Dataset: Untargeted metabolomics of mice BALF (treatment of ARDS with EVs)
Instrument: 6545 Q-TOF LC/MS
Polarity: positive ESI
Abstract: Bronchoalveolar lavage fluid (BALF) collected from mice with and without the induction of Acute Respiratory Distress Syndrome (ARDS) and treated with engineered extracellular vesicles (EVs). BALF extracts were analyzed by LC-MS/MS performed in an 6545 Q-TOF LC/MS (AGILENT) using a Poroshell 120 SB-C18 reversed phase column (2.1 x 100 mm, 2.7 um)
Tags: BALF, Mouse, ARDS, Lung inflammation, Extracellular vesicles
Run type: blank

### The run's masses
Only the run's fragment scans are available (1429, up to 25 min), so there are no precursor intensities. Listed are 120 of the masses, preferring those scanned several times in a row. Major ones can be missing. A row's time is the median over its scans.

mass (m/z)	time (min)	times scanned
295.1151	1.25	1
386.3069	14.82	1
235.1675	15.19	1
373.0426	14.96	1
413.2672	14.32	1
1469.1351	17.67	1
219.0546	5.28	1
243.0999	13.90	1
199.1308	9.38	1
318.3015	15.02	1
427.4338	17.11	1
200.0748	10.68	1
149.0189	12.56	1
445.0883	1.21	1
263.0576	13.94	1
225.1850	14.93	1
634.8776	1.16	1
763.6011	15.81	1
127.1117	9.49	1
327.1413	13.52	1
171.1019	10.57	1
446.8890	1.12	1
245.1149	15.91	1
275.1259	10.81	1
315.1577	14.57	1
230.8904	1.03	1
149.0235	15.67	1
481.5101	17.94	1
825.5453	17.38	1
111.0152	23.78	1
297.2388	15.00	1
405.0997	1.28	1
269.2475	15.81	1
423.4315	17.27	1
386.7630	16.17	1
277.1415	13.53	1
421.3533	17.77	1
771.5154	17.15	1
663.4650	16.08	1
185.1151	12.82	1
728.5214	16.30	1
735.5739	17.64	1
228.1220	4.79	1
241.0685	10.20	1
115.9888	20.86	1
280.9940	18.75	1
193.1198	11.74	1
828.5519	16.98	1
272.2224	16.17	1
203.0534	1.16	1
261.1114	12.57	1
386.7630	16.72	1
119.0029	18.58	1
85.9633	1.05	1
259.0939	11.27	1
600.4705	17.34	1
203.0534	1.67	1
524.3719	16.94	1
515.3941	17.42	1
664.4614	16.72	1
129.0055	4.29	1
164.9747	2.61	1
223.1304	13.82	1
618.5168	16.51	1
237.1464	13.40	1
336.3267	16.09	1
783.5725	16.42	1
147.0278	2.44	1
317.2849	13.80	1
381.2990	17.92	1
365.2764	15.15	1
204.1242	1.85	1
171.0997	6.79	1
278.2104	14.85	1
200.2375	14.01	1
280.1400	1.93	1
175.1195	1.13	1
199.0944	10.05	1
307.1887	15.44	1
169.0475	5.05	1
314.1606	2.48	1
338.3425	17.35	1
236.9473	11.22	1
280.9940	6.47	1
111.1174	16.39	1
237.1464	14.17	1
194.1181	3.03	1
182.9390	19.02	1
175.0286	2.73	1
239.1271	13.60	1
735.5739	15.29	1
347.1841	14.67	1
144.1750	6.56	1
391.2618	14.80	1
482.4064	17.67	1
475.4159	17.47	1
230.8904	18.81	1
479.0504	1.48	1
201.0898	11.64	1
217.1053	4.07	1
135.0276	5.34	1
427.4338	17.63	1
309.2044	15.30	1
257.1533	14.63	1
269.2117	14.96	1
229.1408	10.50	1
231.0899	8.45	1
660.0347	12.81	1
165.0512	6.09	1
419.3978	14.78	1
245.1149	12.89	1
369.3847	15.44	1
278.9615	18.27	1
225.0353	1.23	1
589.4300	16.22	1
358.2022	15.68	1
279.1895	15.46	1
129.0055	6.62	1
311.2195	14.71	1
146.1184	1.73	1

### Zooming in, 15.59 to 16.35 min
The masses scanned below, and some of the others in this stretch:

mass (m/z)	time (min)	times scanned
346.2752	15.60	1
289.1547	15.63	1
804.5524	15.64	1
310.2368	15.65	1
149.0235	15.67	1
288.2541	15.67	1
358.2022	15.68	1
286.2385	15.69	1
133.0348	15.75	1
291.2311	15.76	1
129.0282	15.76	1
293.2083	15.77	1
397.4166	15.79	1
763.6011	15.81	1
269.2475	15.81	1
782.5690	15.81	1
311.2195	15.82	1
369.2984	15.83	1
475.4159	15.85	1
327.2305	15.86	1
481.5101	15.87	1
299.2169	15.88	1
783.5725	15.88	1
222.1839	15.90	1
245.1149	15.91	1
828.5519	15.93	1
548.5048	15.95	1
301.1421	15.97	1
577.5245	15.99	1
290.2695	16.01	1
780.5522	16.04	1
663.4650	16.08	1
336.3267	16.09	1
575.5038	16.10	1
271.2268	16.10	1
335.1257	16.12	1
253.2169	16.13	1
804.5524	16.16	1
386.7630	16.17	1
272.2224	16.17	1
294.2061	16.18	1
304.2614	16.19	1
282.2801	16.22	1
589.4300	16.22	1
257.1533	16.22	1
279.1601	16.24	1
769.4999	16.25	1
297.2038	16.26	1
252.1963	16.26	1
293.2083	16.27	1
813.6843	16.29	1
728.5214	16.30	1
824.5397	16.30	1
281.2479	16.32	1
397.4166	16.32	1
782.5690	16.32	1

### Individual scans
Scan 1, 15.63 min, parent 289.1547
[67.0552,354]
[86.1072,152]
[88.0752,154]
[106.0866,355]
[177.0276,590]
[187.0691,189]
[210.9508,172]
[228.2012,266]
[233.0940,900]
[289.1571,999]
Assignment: Unknown.

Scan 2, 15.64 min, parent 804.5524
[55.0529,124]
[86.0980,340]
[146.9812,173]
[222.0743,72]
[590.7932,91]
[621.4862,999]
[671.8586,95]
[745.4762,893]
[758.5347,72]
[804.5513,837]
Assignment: Likely formula C44H80NO8P ([M+Na]+, ion C44H80NNaO8P+). Class: Glycerophospholipids.
Assigned peaks:
804.5513: C44H80NNaO8P+ (precursor)
745.4762: C41H71NaO8P+
222.0743: C9H13NNaO4+
146.9812: C2H5NaO4P+

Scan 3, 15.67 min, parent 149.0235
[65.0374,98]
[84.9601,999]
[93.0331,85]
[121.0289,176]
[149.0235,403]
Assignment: Tentative composition C8H5O3+. May be an in-source fragment. Some main peaks are unassigned, so the spectrum may be mixed.

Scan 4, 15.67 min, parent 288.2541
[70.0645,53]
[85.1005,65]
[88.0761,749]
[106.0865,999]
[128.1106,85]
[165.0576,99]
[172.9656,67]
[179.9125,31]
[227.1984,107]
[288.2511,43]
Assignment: [M+H]+ of C16H33NO3: Lauryl diethanolamide, CCCCCCCCCCCC(=O)N(CCO)CCO, or an isomer much like it. Class: Fatty Acyls.
Assigned peaks:
288.2511: C16H34NO3+ (precursor)
106.0865: C4H12NO2+
88.0761: C4H10NO+
85.1005: C6H13+
70.0645: C4H8N+

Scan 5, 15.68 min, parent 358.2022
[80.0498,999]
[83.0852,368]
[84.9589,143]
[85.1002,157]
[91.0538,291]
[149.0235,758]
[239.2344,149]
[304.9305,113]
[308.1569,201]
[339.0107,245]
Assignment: Tentative composition C21H28NO4+.
Assigned peaks:
149.0235: C8H5O3+
91.0538: C7H7+
85.1002: C6H13+
83.0852: C6H11+
80.0498: C5H6N+

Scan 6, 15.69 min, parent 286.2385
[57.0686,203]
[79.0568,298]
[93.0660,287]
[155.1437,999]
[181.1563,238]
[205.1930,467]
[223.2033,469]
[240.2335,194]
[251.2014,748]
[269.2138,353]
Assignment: Likely formula C16H31NO3 ([M+H]+, ion C16H32NO3+).

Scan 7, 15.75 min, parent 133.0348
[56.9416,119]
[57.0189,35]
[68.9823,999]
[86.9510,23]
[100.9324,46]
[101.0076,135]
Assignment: Likely magnesium adduct ion: MgC3H9O4+.

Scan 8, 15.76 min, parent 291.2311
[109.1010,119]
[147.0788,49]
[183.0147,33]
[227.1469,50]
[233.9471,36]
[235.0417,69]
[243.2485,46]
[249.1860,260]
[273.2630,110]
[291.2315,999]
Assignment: Composition C17H32NaO2+; not identified further. This ion alone may not settle the call.

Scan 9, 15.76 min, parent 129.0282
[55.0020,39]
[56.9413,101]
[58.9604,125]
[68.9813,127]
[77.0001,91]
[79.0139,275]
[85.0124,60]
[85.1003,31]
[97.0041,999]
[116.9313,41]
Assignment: Reads as inorganic or metal-containing ion. This scan alone may not settle the call.

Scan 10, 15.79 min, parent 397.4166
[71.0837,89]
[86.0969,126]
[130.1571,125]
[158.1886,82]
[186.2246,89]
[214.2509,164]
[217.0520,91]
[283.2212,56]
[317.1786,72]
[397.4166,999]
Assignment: Tentative composition C25H53N2O+. This scan alone may not settle the call.

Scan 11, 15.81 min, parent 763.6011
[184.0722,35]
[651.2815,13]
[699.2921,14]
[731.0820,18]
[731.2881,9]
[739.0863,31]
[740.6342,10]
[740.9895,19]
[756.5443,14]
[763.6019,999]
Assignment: Tentatively the lipid PC 33:1 (C41H80NO8P, [M+NH4]+).

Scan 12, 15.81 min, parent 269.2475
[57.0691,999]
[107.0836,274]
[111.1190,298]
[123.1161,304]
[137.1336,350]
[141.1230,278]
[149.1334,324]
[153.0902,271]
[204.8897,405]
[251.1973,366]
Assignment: Composition C17H33O2+; not identified further. Some main peaks are unassigned, so the spectrum may be mixed.

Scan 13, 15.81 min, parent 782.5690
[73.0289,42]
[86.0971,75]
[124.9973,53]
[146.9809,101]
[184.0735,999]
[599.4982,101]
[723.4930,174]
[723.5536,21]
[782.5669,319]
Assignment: Tentative composition C42H82NNaO8P+. Class: Glycerophospholipids.
Assigned peaks:
782.5669: C42H82NNaO8P+ (precursor)
723.4930: C39H73NaO8P+
146.9809: C2H5NaO4P+
86.0971: C5H12N+
73.0289: C3H5O2+

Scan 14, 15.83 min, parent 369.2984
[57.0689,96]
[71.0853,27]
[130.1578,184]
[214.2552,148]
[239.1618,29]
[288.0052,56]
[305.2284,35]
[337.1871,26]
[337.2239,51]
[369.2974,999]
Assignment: No annotation.

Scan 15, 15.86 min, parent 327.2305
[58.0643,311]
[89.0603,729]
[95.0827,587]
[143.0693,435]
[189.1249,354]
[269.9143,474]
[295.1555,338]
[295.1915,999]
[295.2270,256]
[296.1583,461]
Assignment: Composition C20H32NaO2+; not identified further. This ion alone may not settle the call.

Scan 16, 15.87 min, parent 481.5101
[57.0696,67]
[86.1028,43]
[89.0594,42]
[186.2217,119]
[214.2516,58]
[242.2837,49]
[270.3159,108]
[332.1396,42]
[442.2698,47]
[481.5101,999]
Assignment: Ranked ion formulas (unconfirmed): C31H65N2O+ 0.09.

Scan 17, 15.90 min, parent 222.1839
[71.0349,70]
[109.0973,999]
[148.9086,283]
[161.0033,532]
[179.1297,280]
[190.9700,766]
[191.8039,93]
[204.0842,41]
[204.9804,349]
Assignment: Composition C12H25NNaO+; not identified further. This ion alone may not settle the call. Some main peaks are unassigned, so the spectrum may be mixed.

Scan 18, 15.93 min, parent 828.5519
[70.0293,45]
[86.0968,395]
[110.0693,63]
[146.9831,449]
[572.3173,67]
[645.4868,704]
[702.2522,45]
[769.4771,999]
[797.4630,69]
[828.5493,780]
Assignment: Likely formula C46H80NO8P ([M+Na]+, ion C46H80NNaO8P+). Class: Glycerophospholipids.
Assigned peaks:
828.5493: C46H80NNaO8P+ (precursor)
769.4771: C43H71NaO8P+
146.9831: C2H5NaO4P+
86.0968: C5H12N+
70.0293: C3H4NO+

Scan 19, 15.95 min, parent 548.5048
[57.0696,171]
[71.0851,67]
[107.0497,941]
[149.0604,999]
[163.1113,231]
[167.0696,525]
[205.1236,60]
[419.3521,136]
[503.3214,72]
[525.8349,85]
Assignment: Tentatively Irganox 1076, CCCCCCCCCCCCCCCCCCOC(=O)CCc1cc(C(C)(C)C)c(O)c(C(C)(C)C)c1 or a related isomer (C35H62O3, [M+NH4]+). Class: Fatty Acyls.
Assigned peaks:
419.3521: C27H47O3+
205.1236: C13H17O2+
167.0696: C9H11O3+
163.1113: C11H15O+
149.0604: C9H9O2+
107.0497: C7H7O+
71.0851: C5H11+
57.0696: C4H9+

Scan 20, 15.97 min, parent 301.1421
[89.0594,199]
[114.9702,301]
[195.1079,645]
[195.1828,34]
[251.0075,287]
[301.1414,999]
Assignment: Tentative composition C16H22NaO4+. This scan alone may not settle the call.

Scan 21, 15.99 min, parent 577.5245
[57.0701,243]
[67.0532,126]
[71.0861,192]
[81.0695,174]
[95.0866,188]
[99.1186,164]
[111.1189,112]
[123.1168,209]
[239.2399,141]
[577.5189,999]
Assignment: Composition C37H69O4+; not identified further.
Assigned peaks:
577.5189: C37H69O4+ (precursor)
123.1168: C9H15+
95.0866: C7H11+
81.0695: C6H9+
71.0861: C5H11+
67.0532: C5H7+
57.0701: C4H9+

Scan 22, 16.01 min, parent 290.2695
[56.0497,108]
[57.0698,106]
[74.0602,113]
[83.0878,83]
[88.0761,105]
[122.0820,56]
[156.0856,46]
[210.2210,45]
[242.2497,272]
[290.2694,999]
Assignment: Composition C16H36NO3+; not identified further. Class: Organonitrogen compounds.
Assigned peaks:
290.2694: C16H36NO3+ (precursor)
242.2497: C15H32NO+
210.2210: C14H28N+
122.0820: C4H12NO3+
88.0761: C4H10NO+
74.0602: C3H8NO+
57.0698: C4H9+
56.0497: C3H6N+
Structure candidates for C16H35NO3 [M+H]+, most likely first:
52% N,N-bis(2-hydroxyethyl)dodecan-1-amine oxide, CCCCCCCCCCCC[N+]([O-])(CCO)CCO
48% other

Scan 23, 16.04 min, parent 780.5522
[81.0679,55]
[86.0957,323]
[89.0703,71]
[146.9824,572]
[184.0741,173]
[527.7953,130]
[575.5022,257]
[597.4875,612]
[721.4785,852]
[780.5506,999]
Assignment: Likely formula C42H80NO8P ([M+Na]+, ion C42H80NNaO8P+). Class: Glycerophospholipids.
Assigned peaks:
780.5506: C42H80NNaO8P+ (precursor)
721.4785: C39H71NaO8P+
146.9824: C2H5NaO4P+
86.0957: C5H12N+

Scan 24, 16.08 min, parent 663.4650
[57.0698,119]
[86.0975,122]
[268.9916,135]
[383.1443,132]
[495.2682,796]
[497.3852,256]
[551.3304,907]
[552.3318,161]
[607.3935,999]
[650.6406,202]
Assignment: Unknown.

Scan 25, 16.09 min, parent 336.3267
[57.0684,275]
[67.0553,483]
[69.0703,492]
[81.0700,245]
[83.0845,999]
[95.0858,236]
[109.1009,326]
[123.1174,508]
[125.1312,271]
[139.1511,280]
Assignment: Tentative composition C22H42NO+.
Assigned peaks:
123.1174: C9H15+
109.1009: C8H13+
95.0858: C7H11+
83.0845: C6H11+
81.0700: C6H9+
69.0703: C5H9+
67.0553: C5H7+

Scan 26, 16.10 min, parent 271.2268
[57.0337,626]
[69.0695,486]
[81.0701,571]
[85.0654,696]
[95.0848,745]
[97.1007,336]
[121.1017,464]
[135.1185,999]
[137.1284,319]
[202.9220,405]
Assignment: Tentative composition C16H31O3+.
Assigned peaks:
121.1017: C9H13+
97.1007: C7H13+
95.0848: C7H11+
85.0654: C5H9O+
81.0701: C6H9+
69.0695: C5H9+
57.0337: C3H5O+

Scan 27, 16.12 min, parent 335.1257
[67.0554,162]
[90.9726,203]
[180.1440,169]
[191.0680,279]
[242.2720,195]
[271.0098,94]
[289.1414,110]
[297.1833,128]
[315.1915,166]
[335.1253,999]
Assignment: Composition C19H20NaO4+; not identified further. This ion alone may not settle the call.

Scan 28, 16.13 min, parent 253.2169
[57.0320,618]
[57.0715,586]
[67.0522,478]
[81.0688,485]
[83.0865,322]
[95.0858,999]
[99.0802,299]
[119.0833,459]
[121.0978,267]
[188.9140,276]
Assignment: Tentatively the lipid FA 16:2 (C16H28O2, [M+H]+). Some main peaks are unassigned, so the spectrum may be mixed.

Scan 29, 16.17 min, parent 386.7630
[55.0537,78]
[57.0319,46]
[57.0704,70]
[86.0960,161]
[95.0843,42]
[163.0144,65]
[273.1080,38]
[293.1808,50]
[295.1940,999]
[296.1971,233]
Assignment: No annotation.

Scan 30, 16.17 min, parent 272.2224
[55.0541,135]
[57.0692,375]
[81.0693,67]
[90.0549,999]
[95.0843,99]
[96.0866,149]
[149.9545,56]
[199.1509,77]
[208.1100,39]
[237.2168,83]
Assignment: Ranked ion formulas (unconfirmed): C15H30NO3+ 0.75. Top candidate: [M+H]+ of C15H29NO3. Under C15H30NO3+: fragment formulas: 90.0549 C3H8NO2+, 81.0693 C6H9+, 57.0692 C4H9+, 55.0541 C4H7+. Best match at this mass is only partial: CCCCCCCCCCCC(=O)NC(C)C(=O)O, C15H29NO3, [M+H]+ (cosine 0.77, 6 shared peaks).

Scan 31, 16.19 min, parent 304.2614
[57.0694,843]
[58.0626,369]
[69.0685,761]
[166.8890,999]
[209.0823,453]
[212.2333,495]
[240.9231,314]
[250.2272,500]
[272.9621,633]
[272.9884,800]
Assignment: Composition C18H35NNaO+; not identified further. This ion alone may not settle the call.

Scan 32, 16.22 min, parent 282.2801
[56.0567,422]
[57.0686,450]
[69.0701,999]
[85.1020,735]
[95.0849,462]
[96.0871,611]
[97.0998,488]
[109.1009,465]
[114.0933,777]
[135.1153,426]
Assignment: Composition C18H36NO+; not identified further. Some main peaks are unassigned, so the spectrum may be mixed.

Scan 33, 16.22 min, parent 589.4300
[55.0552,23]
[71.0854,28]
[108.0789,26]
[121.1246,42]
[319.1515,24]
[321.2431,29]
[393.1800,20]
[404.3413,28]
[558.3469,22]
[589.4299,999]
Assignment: Unassigned.

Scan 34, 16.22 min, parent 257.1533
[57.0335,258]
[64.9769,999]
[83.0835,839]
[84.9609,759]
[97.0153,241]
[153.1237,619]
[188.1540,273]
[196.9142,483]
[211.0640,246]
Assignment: Tentative composition C15H22NaO2+. This scan alone may not settle the call. Some main peaks are unassigned, so the spectrum may be mixed.

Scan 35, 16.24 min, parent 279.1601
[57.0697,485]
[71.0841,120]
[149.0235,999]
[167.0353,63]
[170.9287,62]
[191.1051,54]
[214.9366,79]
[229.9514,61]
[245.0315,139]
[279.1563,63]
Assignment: Ranked ion formulas (unconfirmed): C16H23O4+ 0.42.

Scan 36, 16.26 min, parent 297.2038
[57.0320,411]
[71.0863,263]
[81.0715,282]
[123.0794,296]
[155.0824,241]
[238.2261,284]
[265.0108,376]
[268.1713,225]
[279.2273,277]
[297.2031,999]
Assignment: Unknown.

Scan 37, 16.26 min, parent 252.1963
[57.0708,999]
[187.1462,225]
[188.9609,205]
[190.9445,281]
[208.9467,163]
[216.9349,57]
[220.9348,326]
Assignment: Tentative composition C15H26NO2+. Some main peaks are unassigned, so the spectrum may be mixed.

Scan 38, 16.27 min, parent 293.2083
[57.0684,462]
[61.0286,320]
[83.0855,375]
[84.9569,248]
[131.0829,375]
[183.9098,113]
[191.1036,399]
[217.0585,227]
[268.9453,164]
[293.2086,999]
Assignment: Not annotated.

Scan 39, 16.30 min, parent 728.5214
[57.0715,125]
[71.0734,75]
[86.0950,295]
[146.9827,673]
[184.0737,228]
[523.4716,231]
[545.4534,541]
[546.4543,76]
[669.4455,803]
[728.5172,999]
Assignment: Likely formula C38H76NO8P ([M+Na]+, ion C38H76NNaO8P+). Class: Glycerophospholipids.
Assigned peaks:
728.5172: C38H76NNaO8P+ (precursor)
669.4455: C35H67NaO8P+
146.9827: C2H5NaO4P+

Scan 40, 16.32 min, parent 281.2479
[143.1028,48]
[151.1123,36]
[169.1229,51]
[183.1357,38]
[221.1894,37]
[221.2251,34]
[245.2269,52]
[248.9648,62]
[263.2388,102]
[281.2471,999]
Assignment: Tentatively the lipid FA 18:2 (C18H32O2, [M+H]+).
Assigned peaks:
281.2471: C18H33O2+ (precursor)
263.2388: C18H31O+
245.2269: C18H29+
221.2251: C16H29+
221.1894: C15H25O+
169.1229: C10H17O2+
151.1123: C10H15O+

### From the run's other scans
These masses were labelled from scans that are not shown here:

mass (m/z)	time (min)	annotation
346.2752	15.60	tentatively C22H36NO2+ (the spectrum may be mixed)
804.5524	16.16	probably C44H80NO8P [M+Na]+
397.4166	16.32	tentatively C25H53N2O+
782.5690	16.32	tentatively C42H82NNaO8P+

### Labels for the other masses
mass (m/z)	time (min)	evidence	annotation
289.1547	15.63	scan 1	unlabelled
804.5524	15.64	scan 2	probably C44H80NO8P [M+Na]+
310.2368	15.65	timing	probably [M+Na]+ of the molecule that gives 288.2541 (Lauryl diethanolamide or an isomer), usually a lab contaminant
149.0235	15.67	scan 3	tentatively C8H5O3+ (the spectrum may be mixed)
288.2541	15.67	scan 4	Lauryl diethanolamide or an isomer, C16H33NO3 [M+H]+, usually a lab contaminant
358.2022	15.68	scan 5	tentatively C21H28NO4+
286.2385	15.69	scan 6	probably C16H31NO3 [M+H]+
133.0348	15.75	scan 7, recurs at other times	probably a magnesium adduct ion (perhaps background, or a peak's tail)
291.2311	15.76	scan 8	probably C17H32NaO2+
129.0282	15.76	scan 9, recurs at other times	probably an inorganic or metal-containing ion (perhaps background, or a peak's tail)
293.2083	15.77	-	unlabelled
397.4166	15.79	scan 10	tentatively C25H53N2O+
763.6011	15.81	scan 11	tentatively PC 33:1, C41H80NO8P [M+NH4]+
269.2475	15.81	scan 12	probably C17H33O2+ (the spectrum may be mixed)
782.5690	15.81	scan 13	tentatively C42H82NNaO8P+
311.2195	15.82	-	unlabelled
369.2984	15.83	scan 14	unlabelled
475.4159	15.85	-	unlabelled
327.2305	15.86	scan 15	probably C20H32NaO2+
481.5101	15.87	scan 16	unlabelled
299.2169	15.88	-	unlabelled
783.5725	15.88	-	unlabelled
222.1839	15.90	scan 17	probably C12H25NNaO+ (the spectrum may be mixed)
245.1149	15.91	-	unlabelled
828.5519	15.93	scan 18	probably C46H80NO8P [M+Na]+
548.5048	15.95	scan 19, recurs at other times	tentatively Irganox 1076 or an isomer, C35H62O3 [M+NH4]+, usually a lab contaminant (perhaps background, or a peak's tail)
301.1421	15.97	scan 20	tentatively C16H22NaO4+
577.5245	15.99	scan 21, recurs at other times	C37H69O4+ (perhaps background, or a peak's tail)
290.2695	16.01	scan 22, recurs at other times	C16H36NO3+ (perhaps background, or a peak's tail)
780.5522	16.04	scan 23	probably C42H80NO8P [M+Na]+
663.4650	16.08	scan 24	unlabelled
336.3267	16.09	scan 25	tentatively C22H42NO+
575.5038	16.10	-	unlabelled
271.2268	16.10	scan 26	tentatively C16H31O3+
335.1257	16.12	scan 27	probably C19H20NaO4+
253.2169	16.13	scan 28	tentatively FA 16:2, C16H28O2 [M+H]+ (the spectrum may be mixed)
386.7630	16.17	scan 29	unlabelled
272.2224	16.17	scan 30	unlabelled
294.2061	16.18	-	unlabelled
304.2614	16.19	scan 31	probably C18H35NNaO+
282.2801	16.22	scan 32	probably C18H36NO+ (the spectrum may be mixed)
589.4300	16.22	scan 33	unlabelled
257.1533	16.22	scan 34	tentatively C15H22NaO2+ (the spectrum may be mixed)
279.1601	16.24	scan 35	unlabelled
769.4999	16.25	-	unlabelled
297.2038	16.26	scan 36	unlabelled
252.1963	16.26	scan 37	tentatively C15H26NO2+ (the spectrum may be mixed)
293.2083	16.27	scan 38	unlabelled
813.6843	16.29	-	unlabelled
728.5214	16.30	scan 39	probably C38H76NO8P [M+Na]+
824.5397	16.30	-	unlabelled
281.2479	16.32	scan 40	tentatively FA 18:2, C18H32O2 [M+H]+

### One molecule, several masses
- At 15.67 min, 2 masses probably come from one molecule, Lauryl diethanolamide or an isomer (C16H33NO3), usually a lab contaminant: 288.2541 [M+H]+ and 310.2368 [M+Na]+.